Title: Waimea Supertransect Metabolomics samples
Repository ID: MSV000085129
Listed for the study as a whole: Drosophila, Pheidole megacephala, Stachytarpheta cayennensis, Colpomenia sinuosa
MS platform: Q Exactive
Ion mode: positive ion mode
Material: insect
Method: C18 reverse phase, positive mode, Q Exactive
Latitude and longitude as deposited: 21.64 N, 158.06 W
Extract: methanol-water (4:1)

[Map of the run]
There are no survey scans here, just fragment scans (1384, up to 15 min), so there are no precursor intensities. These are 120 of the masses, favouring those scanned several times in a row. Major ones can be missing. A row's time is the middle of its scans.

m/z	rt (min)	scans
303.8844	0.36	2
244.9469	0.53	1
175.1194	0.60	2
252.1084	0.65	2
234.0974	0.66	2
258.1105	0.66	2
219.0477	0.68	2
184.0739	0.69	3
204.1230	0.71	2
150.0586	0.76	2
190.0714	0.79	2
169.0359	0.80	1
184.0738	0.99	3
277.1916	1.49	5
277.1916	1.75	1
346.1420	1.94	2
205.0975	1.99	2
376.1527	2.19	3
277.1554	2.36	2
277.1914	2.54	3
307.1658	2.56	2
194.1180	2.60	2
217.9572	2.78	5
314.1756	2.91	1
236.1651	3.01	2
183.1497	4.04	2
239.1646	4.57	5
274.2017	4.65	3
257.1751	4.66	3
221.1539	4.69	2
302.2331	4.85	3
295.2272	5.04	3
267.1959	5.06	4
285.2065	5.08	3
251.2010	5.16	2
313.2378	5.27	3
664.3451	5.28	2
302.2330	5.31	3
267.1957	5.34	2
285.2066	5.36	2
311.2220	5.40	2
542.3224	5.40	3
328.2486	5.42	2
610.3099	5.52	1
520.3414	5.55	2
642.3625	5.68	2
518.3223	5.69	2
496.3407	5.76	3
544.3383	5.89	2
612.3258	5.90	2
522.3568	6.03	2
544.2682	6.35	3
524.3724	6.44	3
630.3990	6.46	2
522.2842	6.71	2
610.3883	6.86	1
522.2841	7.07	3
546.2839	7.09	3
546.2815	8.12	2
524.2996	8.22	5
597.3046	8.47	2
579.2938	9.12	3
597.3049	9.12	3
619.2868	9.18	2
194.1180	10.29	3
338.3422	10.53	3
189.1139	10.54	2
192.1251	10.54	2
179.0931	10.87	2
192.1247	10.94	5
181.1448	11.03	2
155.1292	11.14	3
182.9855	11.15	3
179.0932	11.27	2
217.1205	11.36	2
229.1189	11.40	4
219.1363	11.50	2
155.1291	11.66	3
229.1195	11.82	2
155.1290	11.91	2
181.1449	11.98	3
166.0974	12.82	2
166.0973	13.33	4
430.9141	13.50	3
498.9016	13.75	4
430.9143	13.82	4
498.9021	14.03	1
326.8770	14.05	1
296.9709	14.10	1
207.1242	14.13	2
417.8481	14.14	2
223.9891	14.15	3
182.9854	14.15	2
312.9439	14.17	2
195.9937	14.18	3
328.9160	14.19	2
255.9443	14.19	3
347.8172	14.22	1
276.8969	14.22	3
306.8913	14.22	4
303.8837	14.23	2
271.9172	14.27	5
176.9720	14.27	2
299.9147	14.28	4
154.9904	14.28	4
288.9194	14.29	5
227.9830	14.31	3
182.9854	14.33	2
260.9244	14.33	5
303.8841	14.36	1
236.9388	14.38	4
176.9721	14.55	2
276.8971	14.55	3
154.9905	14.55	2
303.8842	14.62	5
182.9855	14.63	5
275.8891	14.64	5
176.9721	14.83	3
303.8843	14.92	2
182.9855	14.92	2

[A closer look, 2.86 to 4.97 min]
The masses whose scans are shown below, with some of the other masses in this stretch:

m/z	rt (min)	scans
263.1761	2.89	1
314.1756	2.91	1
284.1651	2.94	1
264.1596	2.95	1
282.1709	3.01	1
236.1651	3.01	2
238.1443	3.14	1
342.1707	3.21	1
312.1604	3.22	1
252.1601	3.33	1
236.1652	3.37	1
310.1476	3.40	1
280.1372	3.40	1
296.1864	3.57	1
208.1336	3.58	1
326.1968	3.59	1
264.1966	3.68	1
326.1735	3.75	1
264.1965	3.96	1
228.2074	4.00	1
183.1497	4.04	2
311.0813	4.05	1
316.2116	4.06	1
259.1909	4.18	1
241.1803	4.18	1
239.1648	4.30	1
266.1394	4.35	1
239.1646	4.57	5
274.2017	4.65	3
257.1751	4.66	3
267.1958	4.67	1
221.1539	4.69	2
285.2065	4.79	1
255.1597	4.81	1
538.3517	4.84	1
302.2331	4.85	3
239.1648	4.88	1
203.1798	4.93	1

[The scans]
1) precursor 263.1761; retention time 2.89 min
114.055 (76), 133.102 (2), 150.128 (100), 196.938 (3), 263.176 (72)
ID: Tentative composition C15H23N2O2+.
Peak formulas, by exact mass:
  m/z 263.176 precursor
  m/z 150.128 C10H16N+
  m/z 114.055 C5H8NO2+

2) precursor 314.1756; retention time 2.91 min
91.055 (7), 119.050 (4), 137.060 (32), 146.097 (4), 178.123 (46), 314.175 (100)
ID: The ion is C19H24NO3+.
Peak formulas, by exact mass:
  m/z 314.175 precursor
  m/z 178.123 C11H16NO+
  m/z 146.097 C10H12N+
  m/z 137.060 C8H9O2+
  m/z 119.050 C8H7O+
  m/z 91.055 C7H7+

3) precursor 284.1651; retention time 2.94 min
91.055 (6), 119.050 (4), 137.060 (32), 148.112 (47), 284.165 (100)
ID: The ion is C18H22NO2+.
Peak formulas, by exact mass:
  m/z 284.165 precursor
  m/z 148.112 C10H14N+
  m/z 137.060 C8H9O2+
  m/z 119.050 C8H7O+
  m/z 91.055 C7H7+

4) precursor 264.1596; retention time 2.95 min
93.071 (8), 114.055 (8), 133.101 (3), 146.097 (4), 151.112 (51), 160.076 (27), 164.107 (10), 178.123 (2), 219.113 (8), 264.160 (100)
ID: The ion is C15H22NO3+.
Peak formulas, by exact mass:
  m/z 264.160 precursor
  m/z 178.123 C11H16NO+ (C4H6O2 lost)
  m/z 164.107 C10H14NO+
  m/z 160.076 C10H10NO+
  m/z 151.112 C10H15O+
  m/z 146.097 C10H12N+
  m/z 133.101 C10H13+
  m/z 114.055 C5H8NO2+
  m/z 93.071 C7H9+

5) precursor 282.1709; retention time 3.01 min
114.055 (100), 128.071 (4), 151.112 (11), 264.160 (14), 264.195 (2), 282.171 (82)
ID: The ion is C15H24NO4+.
Peak formulas, by exact mass:
  m/z 282.171 precursor
  m/z 264.160 C15H22NO3+ (H2O lost)
  m/z 151.112 C10H15O+
  m/z 128.071 C6H10NO2+
  m/z 114.055 C5H8NO2+

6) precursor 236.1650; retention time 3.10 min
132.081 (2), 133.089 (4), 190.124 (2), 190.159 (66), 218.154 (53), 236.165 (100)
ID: Ion C14H22NO2+, likely [M+H]+ of C14H21NO2; structure open.
Peak formulas, by exact mass:
  m/z 236.165 precursor
  m/z 218.154 C14H20NO+ (H2O lost)
  m/z 190.159 C13H20N+ (CH2O2 lost)

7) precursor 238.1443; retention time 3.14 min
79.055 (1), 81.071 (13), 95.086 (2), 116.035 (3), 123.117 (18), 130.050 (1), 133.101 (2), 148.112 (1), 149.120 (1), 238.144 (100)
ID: The ion is C13H20NO3+.
Peak formulas, by exact mass:
  m/z 238.144 precursor
  m/z 148.112 C10H14N+ (C3H6O3 lost)
  m/z 133.101 C10H13+
  m/z 130.050 C5H8NO3+
  m/z 123.117 C9H15+
  m/z 116.035 C4H6NO3+
  m/z 95.086 C7H11+
  m/z 81.071 C6H9+
  m/z 79.055 C6H7+

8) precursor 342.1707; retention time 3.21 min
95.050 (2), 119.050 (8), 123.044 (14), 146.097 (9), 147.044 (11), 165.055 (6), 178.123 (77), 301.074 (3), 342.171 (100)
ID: The ion is C20H24NO4+. Likely class: Carboxylic acids and derivatives.
Peak formulas, by exact mass:
  m/z 342.171 precursor
  m/z 178.123 C11H16NO+
  m/z 165.055 C9H9O3+
  m/z 147.044 C9H7O2+
  m/z 146.097 C10H12N+
  m/z 123.044 C7H7O2+
  m/z 119.050 C8H7O+

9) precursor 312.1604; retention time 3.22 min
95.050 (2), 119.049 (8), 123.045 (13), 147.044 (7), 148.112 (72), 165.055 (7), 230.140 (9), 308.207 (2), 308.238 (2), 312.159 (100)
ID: The ion is C19H22NO3+.
Peak formulas, by exact mass:
  m/z 312.159 precursor
  m/z 165.055 C9H9O3+
  m/z 148.112 C10H14N+
  m/z 147.044 C9H7O2+
  m/z 123.045 C7H7O2+
  m/z 119.049 C8H7O+

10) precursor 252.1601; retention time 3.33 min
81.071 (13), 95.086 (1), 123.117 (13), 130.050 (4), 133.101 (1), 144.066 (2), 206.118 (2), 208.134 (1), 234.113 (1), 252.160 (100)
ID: The ion is C14H22NO3+.
Peak formulas, by exact mass:
  m/z 252.160 precursor
  m/z 208.134 C12H18NO2+ (C2H4O lost)
  m/z 206.118 C12H16NO2+ (C2H6O lost)
  m/z 144.066 C6H10NO3+
  m/z 133.101 C10H13+
  m/z 130.050 C5H8NO3+
  m/z 123.117 C9H15+
  m/z 95.086 C7H11+
  m/z 81.071 C6H9+

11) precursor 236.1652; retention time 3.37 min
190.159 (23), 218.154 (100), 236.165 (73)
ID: Ion C14H22NO2+, likely [M+H]+ of C14H21NO2; structure open. Likely class: Pyridines and derivatives.
Peak formulas, by exact mass:
  m/z 236.165 precursor
  m/z 218.154 C14H20NO+ (H2O lost)
  m/z 190.159 C13H20N+ (CH2O2 lost)

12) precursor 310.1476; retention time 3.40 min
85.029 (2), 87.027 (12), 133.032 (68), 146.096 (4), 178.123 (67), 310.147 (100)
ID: Ion C16H24NO3S+, likely [M+H]+ of C16H23NO3S; structure open.
Candidates for C16H23NO3S [M+H]+, with the chance of each:
  Cc1cc2c(n1C1CCCS(=O)(=O)C1)CC(C)(C)CC2=O, p=0.11
  Cc1cc2c(n1C1(C)CCS(=O)(=O)C1)CC(C)(C)CC2=O, p=0.04
  none of these, p=0.85
Peak formulas, by exact mass:
  m/z 310.147 precursor
  m/z 178.123 C11H16NO+
  m/z 146.096 C10H12N+
  m/z 133.032 C5H9O2S+
  m/z 87.027 C4H7S+

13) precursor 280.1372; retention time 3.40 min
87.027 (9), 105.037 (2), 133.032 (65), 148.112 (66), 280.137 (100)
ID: Formula C15H21NO2S ([M+H]+), rings plus double bonds: 6. No structure assigned.
Peak formulas, by exact mass:
  m/z 280.137 precursor
  m/z 148.112 C10H14N+
  m/z 133.032 C5H9O2S+
  m/z 87.027 C4H7S+

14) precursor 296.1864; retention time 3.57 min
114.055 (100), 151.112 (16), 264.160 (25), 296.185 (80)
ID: The ion is C16H26NO4+.
Peak formulas, by exact mass:
  m/z 296.185 precursor
  m/z 264.160 C15H22NO3+ (CH4O lost)
  m/z 151.112 C10H15O+
  m/z 114.055 C5H8NO2+

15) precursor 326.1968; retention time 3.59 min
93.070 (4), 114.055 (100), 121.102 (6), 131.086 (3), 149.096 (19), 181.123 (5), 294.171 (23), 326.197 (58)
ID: Tentative composition C17H28NO5+.
Peak formulas, by exact mass:
  m/z 326.197 precursor
  m/z 294.171 C16H24NO4+ (CH4O lost)
  m/z 181.123 C11H17O2+
  m/z 149.096 C10H13O+
  m/z 121.102 C9H13+
  m/z 114.055 C5H8NO2+

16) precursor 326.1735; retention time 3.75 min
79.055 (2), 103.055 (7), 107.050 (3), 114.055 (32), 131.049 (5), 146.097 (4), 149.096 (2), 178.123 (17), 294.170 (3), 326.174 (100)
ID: Low-mass fragments fit 146.097 C10H12N+, 114.055 C5H8NO2+, 107.050 C7H7O+, 103.055 C8H7+, 79.055 C6H7+. Candidate ion formulas, none certain: C13H29NO6P+, score 0.15. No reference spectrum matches.

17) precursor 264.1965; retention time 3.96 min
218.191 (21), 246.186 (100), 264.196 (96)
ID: Ion C16H26NO2+, likely [M+H]+ of C16H25NO2; structure open.
Peak formulas, by exact mass:
  m/z 264.196 precursor
  m/z 246.186 C16H24NO+ (H2O lost)
  m/z 218.191 C15H24N+ (CH2O2 lost)

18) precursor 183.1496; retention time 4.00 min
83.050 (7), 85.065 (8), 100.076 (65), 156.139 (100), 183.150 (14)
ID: Ion C10H19N2O+, likely [M+H]+ of C10H18N2O; structure open.
Peak formulas, by exact mass:
  m/z 183.150 precursor
  m/z 156.139 C9H18NO+ (HCN lost)
  m/z 100.076 C5H10NO+ (C5H9N lost)
  m/z 85.065 C5H9O+ (C5H10N2 lost)
  m/z 83.050 C5H7O+

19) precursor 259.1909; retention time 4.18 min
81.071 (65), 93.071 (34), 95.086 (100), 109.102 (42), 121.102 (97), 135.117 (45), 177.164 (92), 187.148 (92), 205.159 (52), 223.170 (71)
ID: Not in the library, but it fragments like 8-hydroxy-8-(3-octyloxiran-2-yl)octanoic acid (CCCCCCCCC1OC1C(O)CCCCCCC(=O)O) offset by -56.0626 = -C4H8. That gives C14H26O4 ([M+H]+). Likely change: C4H8 fewer (shorter chain). Treat the relationship as a lead only.
Peak formulas, by exact mass:
  m/z 223.170 C14H23O2+ (2 H2O lost)
  m/z 205.159 C14H21O+ (3 H2O lost)
  m/z 187.148 C14H19+
  m/z 177.164 C13H21+
  m/z 135.117 C10H15+
  m/z 121.102 C9H13+
  m/z 109.102 C8H13+
  m/z 95.086 C7H11+
  m/z 93.071 C7H9+
  m/z 81.071 C6H9+

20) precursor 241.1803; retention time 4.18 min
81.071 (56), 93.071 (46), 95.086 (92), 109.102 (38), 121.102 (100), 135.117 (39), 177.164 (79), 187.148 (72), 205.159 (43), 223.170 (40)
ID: Appears at about the same time as scan 19, and together they fit one molecule, C14H26O4, as [M+H]+ there and [M+H-H2O]+ here. The ion is then C14H25O3+.
Peak formulas, by exact mass:
  m/z 223.170 C14H23O2+ (H2O lost)
  m/z 205.159 C14H21O+ (2 H2O lost)
  m/z 187.148 C14H19+ (3 H2O lost)
  m/z 177.164 C13H21+ (CH2O2 + H2O lost)
  m/z 135.117 C10H15+
  m/z 121.102 C9H13+
  m/z 109.102 C8H13+
  m/z 95.086 C7H11+
  m/z 93.071 C7H9+
  m/z 81.071 C6H9+

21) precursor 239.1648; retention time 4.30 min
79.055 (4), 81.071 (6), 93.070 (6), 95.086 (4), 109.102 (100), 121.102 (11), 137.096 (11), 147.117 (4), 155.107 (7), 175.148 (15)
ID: Level 3: related to the [M+H-H2O]+ ion of a known compound, CC(=O)CCCCC(=O)CCCCC(=O)O, with +C2H4 (+28.0313 Da). That gives C14H23O3+. Likely change: C2H4 more (chain two carbons longer, or two methyls). The formula is firmer than the structure.
Peak formulas, by exact mass:
  m/z 175.148 C13H19+ (CH2O2 + H2O lost)
  m/z 155.107 C9H15O2+ (C5H8O lost)
  m/z 147.117 C11H15+ (C3H8O3 lost)
  m/z 137.096 C9H13O+
  m/z 121.102 C9H13+
  m/z 109.102 C8H13+
  m/z 95.086 C7H11+
  m/z 93.070 C7H9+
  m/z 81.071 C6H9+
  m/z 79.055 C6H7+

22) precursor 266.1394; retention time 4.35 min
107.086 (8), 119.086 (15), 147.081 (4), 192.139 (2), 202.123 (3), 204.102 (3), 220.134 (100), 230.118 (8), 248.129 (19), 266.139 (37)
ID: The ion is C14H20NO4+. Likely class: Carboxylic acids and derivatives.
Peak formulas, by exact mass:
  m/z 266.139 precursor
  m/z 248.129 C14H18NO3+ (H2O lost)
  m/z 230.118 C14H16NO2+ (2 H2O lost)
  m/z 220.134 C13H18NO2+ (CH2O2 lost)
  m/z 119.086 C9H11+
  m/z 107.086 C8H11+

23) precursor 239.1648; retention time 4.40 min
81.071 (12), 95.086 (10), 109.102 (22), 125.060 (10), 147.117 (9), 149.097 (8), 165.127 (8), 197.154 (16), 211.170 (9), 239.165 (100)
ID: The ion is C14H23O3+.
Peak formulas, by exact mass:
  m/z 239.165 precursor
  m/z 211.170 C13H23O2+ (CO lost)
  m/z 197.154 C12H21O2+ (C2H2O lost)
  m/z 165.127 C11H17O+ (C3H6O2 lost)
  m/z 149.097 C10H13O+ (C4H10O2 lost)
  m/z 147.117 C11H15+ (C3H8O3 lost)
  m/z 125.060 C7H9O2+
  m/z 109.102 C8H13+
  m/z 95.086 C7H11+
  m/z 81.071 C6H9+

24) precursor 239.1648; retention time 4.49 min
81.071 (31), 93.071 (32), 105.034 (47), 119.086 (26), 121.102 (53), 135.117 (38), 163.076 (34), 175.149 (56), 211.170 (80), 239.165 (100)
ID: The ion is C14H23O3+.
Peak formulas, by exact mass:
  m/z 239.165 precursor
  m/z 211.170 C13H23O2+ (CO lost)
  m/z 175.149 C13H19+ (CH2O2 + H2O lost)
  m/z 135.117 C10H15+
  m/z 121.102 C9H13+
  m/z 119.086 C9H11+
  m/z 105.034 C7H5O+
  m/z 93.071 C7H9+
  m/z 81.071 C6H9+

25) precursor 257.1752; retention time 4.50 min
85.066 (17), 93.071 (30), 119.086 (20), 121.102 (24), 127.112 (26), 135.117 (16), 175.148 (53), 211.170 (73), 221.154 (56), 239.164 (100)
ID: The ion is C14H25O4+.
Peak formulas, by exact mass:
  m/z 239.164 C14H23O3+ (H2O lost)
  m/z 221.154 C14H21O2+ (2 H2O lost)
  m/z 211.170 C13H23O2+ (CH2O2 lost)
  m/z 175.148 C13H19+
  m/z 135.117 C10H15+
  m/z 127.112 C8H15O+
  m/z 121.102 C9H13+
  m/z 119.086 C9H11+
  m/z 93.071 C7H9+
  m/z 85.066 C5H9O+

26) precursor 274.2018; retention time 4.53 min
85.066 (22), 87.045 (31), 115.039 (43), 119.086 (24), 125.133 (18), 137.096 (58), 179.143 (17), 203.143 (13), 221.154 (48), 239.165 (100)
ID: The ion is C14H28NO4+.
Peak formulas, by exact mass:
  m/z 239.165 C14H23O3+ (H2O + NH3 lost)
  m/z 221.154 C14H21O2+ (2 H2O + NH3 lost)
  m/z 203.143 C14H19O+
  m/z 179.143 C12H19O+
  m/z 137.096 C9H13O+
  m/z 125.133 C9H17+
  m/z 119.086 C9H11+
  m/z 115.039 C5H7O3+
  m/z 87.045 C4H7O2+
  m/z 85.066 C5H9O+

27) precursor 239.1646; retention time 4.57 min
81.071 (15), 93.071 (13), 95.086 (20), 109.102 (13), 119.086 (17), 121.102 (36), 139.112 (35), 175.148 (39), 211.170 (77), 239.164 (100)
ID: The ion is C14H23O3+.
Peak formulas, by exact mass:
  m/z 239.164 precursor
  m/z 211.170 C13H23O2+ (CO lost)
  m/z 175.148 C13H19+ (CH2O2 + H2O lost)
  m/z 139.112 C9H15O+
  m/z 121.102 C9H13+
  m/z 119.086 C9H11+
  m/z 109.102 C8H13+
  m/z 95.086 C7H11+
  m/z 93.071 C7H9+
  m/z 81.071 C6H9+

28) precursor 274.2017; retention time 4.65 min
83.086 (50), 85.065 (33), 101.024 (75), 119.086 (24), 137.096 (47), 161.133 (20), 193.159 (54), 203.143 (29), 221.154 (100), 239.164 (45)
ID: Ion C14H28NO4+, likely [M+NH4]+ of C14H24O4; structure open.
Candidates for C14H24O4 [M+NH4]+, with the chance of each:
  4-dec-9-enoxy-4-oxobutanoic acid, C=CCCCCCCCCOC(=O)CCC(=O)O, p=0.14
  none of these, p=0.86
Peak formulas, by exact mass:
  m/z 239.164 C14H23O3+ (H2O + NH3 lost)
  m/z 221.154 C14H21O2+ (2 H2O + NH3 lost)
  m/z 203.143 C14H19O+
  m/z 193.159 C13H21O+
  m/z 161.133 C12H17+
  m/z 137.096 C9H13O+
  m/z 119.086 C9H11+
  m/z 101.024 C4H5O3+
  m/z 85.065 C5H9O+
  m/z 83.086 C6H11+

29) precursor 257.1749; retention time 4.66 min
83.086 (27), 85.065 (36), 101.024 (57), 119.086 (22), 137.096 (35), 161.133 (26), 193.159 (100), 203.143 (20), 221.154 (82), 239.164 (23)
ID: Elutes with scan 28, and together they fit one molecule, C14H24O4, as [M+NH4]+ there and [M+H]+ here. The ion is then C14H25O4+.
Peak formulas, by exact mass:
  m/z 239.164 C14H23O3+ (H2O lost)
  m/z 221.154 C14H21O2+ (2 H2O lost)
  m/z 203.143 C14H19O+ (3 H2O lost)
  m/z 193.159 C13H21O+ (CH2O2 + H2O lost)
  m/z 161.133 C12H17+
  m/z 137.096 C9H13O+
  m/z 119.086 C9H11+
  m/z 101.024 C4H5O3+
  m/z 85.065 C5H9O+
  m/z 83.086 C6H11+

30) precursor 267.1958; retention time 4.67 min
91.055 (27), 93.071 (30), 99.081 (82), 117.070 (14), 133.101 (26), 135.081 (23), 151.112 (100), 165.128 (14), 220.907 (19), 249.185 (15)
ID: The ion is C16H27O3+.
Peak formulas, by exact mass:
  m/z 249.185 C16H25O2+ (H2O lost)
  m/z 165.128 C11H17O+
  m/z 151.112 C10H15O+
  m/z 135.081 C9H11O+
  m/z 133.101 C10H13+
  m/z 117.070 C9H9+
  m/z 99.081 C6H11O+
  m/z 93.071 C7H9+
  m/z 91.055 C7H7+

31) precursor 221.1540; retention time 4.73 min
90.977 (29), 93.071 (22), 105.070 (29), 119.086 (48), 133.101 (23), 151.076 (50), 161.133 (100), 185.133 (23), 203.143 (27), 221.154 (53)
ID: Elutes with scan 28, and the two masses fit one molecule, C14H24O4, as [M+NH4]+ there and [M+H-2H2O]+ here. The ion is then C14H21O2+.
Peak formulas, by exact mass:
  m/z 221.154 precursor
  m/z 203.143 C14H19O+ (H2O lost)
  m/z 185.133 C14H17+ (2 H2O lost)
  m/z 161.133 C12H17+ (C2H4O2 lost)
  m/z 151.076 C9H11O2+ (C5H10 lost)
  m/z 133.101 C10H13+ (C4H8O2 lost)
  m/z 119.086 C9H11+
  m/z 105.070 C8H9+
  m/z 93.071 C7H9+

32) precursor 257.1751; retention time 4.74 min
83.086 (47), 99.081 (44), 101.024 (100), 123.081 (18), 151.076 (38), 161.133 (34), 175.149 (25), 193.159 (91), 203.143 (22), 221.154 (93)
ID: Elutes with scan 28, and the two masses fit one molecule, C14H24O4, as [M+NH4]+ there and [M+H]+ here. So this ion is probably C14H25O4+.
Peak formulas, by exact mass:
  m/z 221.154 C14H21O2+ (2 H2O lost)
  m/z 203.143 C14H19O+ (3 H2O lost)
  m/z 193.159 C13H21O+ (CH2O2 + H2O lost)
  m/z 175.149 C13H19+
  m/z 161.133 C12H17+
  m/z 123.081 C8H11O+
  m/z 101.024 C4H5O3+
  m/z 99.081 C6H11O+
  m/z 83.086 C6H11+

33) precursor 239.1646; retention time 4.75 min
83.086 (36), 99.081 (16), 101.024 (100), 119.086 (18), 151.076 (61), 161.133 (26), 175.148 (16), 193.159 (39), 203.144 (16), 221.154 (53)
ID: Elutes with scan 28, and together they fit one molecule, C14H24O4, as [M+NH4]+ there and [M+H-H2O]+ here. The ion is then C14H23O3+.
Peak formulas, by exact mass:
  m/z 221.154 C14H21O2+ (H2O lost)
  m/z 203.144 C14H19O+ (2 H2O lost)
  m/z 193.159 C13H21O+ (CH2O2 lost)
  m/z 175.148 C13H19+ (CH2O2 + H2O lost)
  m/z 161.133 C12H17+ (C2H6O3 lost)
  m/z 151.076 C9H11O2+ (C5H12O lost)
  m/z 119.086 C9H11+
  m/z 101.024 C4H5O3+
  m/z 99.081 C6H11O+
  m/z 83.086 C6H11+

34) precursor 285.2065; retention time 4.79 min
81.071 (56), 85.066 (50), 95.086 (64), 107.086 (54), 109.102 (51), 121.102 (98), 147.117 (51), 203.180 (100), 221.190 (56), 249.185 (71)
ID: The ion is C16H29O4+.
Peak formulas, by exact mass:
  m/z 249.185 C16H25O2+ (2 H2O lost)
  m/z 221.190 C15H25O+ (CH2O2 + H2O lost)
  m/z 203.180 C15H23+
  m/z 147.117 C11H15+
  m/z 121.102 C9H13+
  m/z 109.102 C8H13+
  m/z 107.086 C8H11+
  m/z 95.086 C7H11+
  m/z 85.066 C5H9O+
  m/z 81.071 C6H9+

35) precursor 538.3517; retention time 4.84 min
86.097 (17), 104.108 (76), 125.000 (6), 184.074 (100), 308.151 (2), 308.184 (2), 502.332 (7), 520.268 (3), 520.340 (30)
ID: [M+H]+ of LPC 18:1;O, C26H52NO8P.
Peak formulas, by exact mass:
  m/z 520.340 C26H51NO7P+ (H2O lost)
  m/z 502.332 C26H49NO6P+ (2 H2O lost)
  m/z 184.074 C5H15NO4P+
  m/z 125.000 C2H6O4P+
  m/z 104.108 C5H14NO+
  m/z 86.097 C5H12N+

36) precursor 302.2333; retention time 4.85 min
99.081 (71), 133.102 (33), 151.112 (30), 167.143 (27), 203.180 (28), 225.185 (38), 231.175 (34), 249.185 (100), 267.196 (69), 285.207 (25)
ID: Ion C16H32NO4+, likely [M+NH4]+ of C16H28O4; structure open.
Peak formulas, by exact mass:
  m/z 285.207 C16H29O4+ (NH3 lost)
  m/z 267.196 C16H27O3+ (H2O + NH3 lost)
  m/z 249.185 C16H25O2+ (2 H2O + NH3 lost)
  m/z 231.175 C16H23O+
  m/z 225.185 C14H25O2+ (C2H7NO2 lost)
  m/z 203.180 C15H23+
  m/z 167.143 C11H19O+
  m/z 151.112 C10H15O+
  m/z 133.102 C10H13+
  m/z 99.081 C6H11O+

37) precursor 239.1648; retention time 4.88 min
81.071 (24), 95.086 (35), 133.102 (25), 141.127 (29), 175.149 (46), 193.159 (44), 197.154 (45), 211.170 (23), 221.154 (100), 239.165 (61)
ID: The ion is C14H23O3+.
Peak formulas, by exact mass:
  m/z 239.165 precursor
  m/z 221.154 C14H21O2+ (H2O lost)
  m/z 211.170 C13H23O2+ (CO lost)
  m/z 197.154 C12H21O2+ (C2H2O lost)
  m/z 193.159 C13H21O+ (CH2O2 lost)
  m/z 175.149 C13H19+ (CH2O2 + H2O lost)
  m/z 141.127 C9H17O+ (C5H6O2 lost)
  m/z 133.102 C10H13+
  m/z 95.086 C7H11+
  m/z 81.071 C6H9+

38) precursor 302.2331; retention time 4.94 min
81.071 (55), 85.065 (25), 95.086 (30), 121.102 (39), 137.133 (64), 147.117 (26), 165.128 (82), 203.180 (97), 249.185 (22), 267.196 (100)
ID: The ion is C16H32NO4+.
Peak formulas, by exact mass:
  m/z 267.196 C16H27O3+ (H2O + NH3 lost)
  m/z 249.185 C16H25O2+ (2 H2O + NH3 lost)
  m/z 203.180 C15H23+
  m/z 165.128 C11H17O+
  m/z 147.117 C11H15+
  m/z 137.133 C10H17+
  m/z 121.102 C9H13+
  m/z 95.086 C7H11+
  m/z 85.065 C5H9O+
  m/z 81.071 C6H9+

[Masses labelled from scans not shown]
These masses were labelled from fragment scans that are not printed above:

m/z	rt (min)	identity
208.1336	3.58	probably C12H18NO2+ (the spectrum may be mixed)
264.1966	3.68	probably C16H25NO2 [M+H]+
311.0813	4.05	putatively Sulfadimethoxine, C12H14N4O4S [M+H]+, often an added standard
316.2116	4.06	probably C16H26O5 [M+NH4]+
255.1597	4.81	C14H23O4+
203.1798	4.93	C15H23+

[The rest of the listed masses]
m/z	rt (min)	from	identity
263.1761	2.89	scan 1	tentatively C15H23N2O2+
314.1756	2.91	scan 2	C19H24NO3+
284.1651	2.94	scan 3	C18H22NO2+
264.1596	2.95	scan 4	C15H22NO3+
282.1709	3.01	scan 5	C15H24NO4+
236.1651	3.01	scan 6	probably C14H21NO2 [M+H]+
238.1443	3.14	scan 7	C13H20NO3+
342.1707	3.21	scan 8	C20H24NO4+
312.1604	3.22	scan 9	C19H22NO3+
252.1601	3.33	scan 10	C14H22NO3+
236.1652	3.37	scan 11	probably C14H21NO2 [M+H]+
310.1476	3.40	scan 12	probably C16H23NO3S [M+H]+
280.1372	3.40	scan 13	probably C15H21NO2S [M+H]+
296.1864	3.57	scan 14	C16H26NO4+
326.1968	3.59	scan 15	tentatively C17H28NO5+
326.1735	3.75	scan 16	not assigned
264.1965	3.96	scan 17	probably C16H25NO2 [M+H]+
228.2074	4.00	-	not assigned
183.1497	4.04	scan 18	probably C10H18N2O [M+H]+
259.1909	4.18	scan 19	probably C14H26O4 [M+H]+
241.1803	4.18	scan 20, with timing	probably [M+H-H2O]+ of the molecule that gives 259.1909 (C14H26O4)
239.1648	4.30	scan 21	C14H23O3+
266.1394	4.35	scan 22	C14H20NO4+
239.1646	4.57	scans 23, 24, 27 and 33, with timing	probably [M+H-H2O]+ of the molecule that gives 274.2017 (C14H24O4)
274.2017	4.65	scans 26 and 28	probably C14H24O4 [M+NH4]+
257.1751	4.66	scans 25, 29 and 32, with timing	probably [M+H]+ of the molecule that gives 274.2017 (C14H24O4)
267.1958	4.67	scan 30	C16H27O3+
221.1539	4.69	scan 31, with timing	probably [M+H-2H2O]+ of the molecule that gives 274.2017 (C14H24O4)
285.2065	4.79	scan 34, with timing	probably [M+H]+ of the molecule that gives 302.2331 (C16H28O4)
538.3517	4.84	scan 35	LPC 18:1;O, C26H52NO8P [M+H]+
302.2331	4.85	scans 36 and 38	probably C16H28O4 [M+NH4]+
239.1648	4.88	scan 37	C14H23O3+

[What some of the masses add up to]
- At 4.18 min, 2 masses probably come from one molecule, C14H26O4: 259.1909 [M+H]+ and 241.1803 [M+H-H2O]+.
- At 4.65 min, 4 masses probably come from one molecule, C14H24O4: 274.2017 [M+NH4]+, 257.1751 [M+H]+, 239.1646 [M+H-H2O]+ and 221.1539 [M+H-2H2O]+.
- At 4.85 min, 2 masses probably come from one molecule, C16H28O4: 302.2331 [M+NH4]+ and 285.2065 [M+H]+.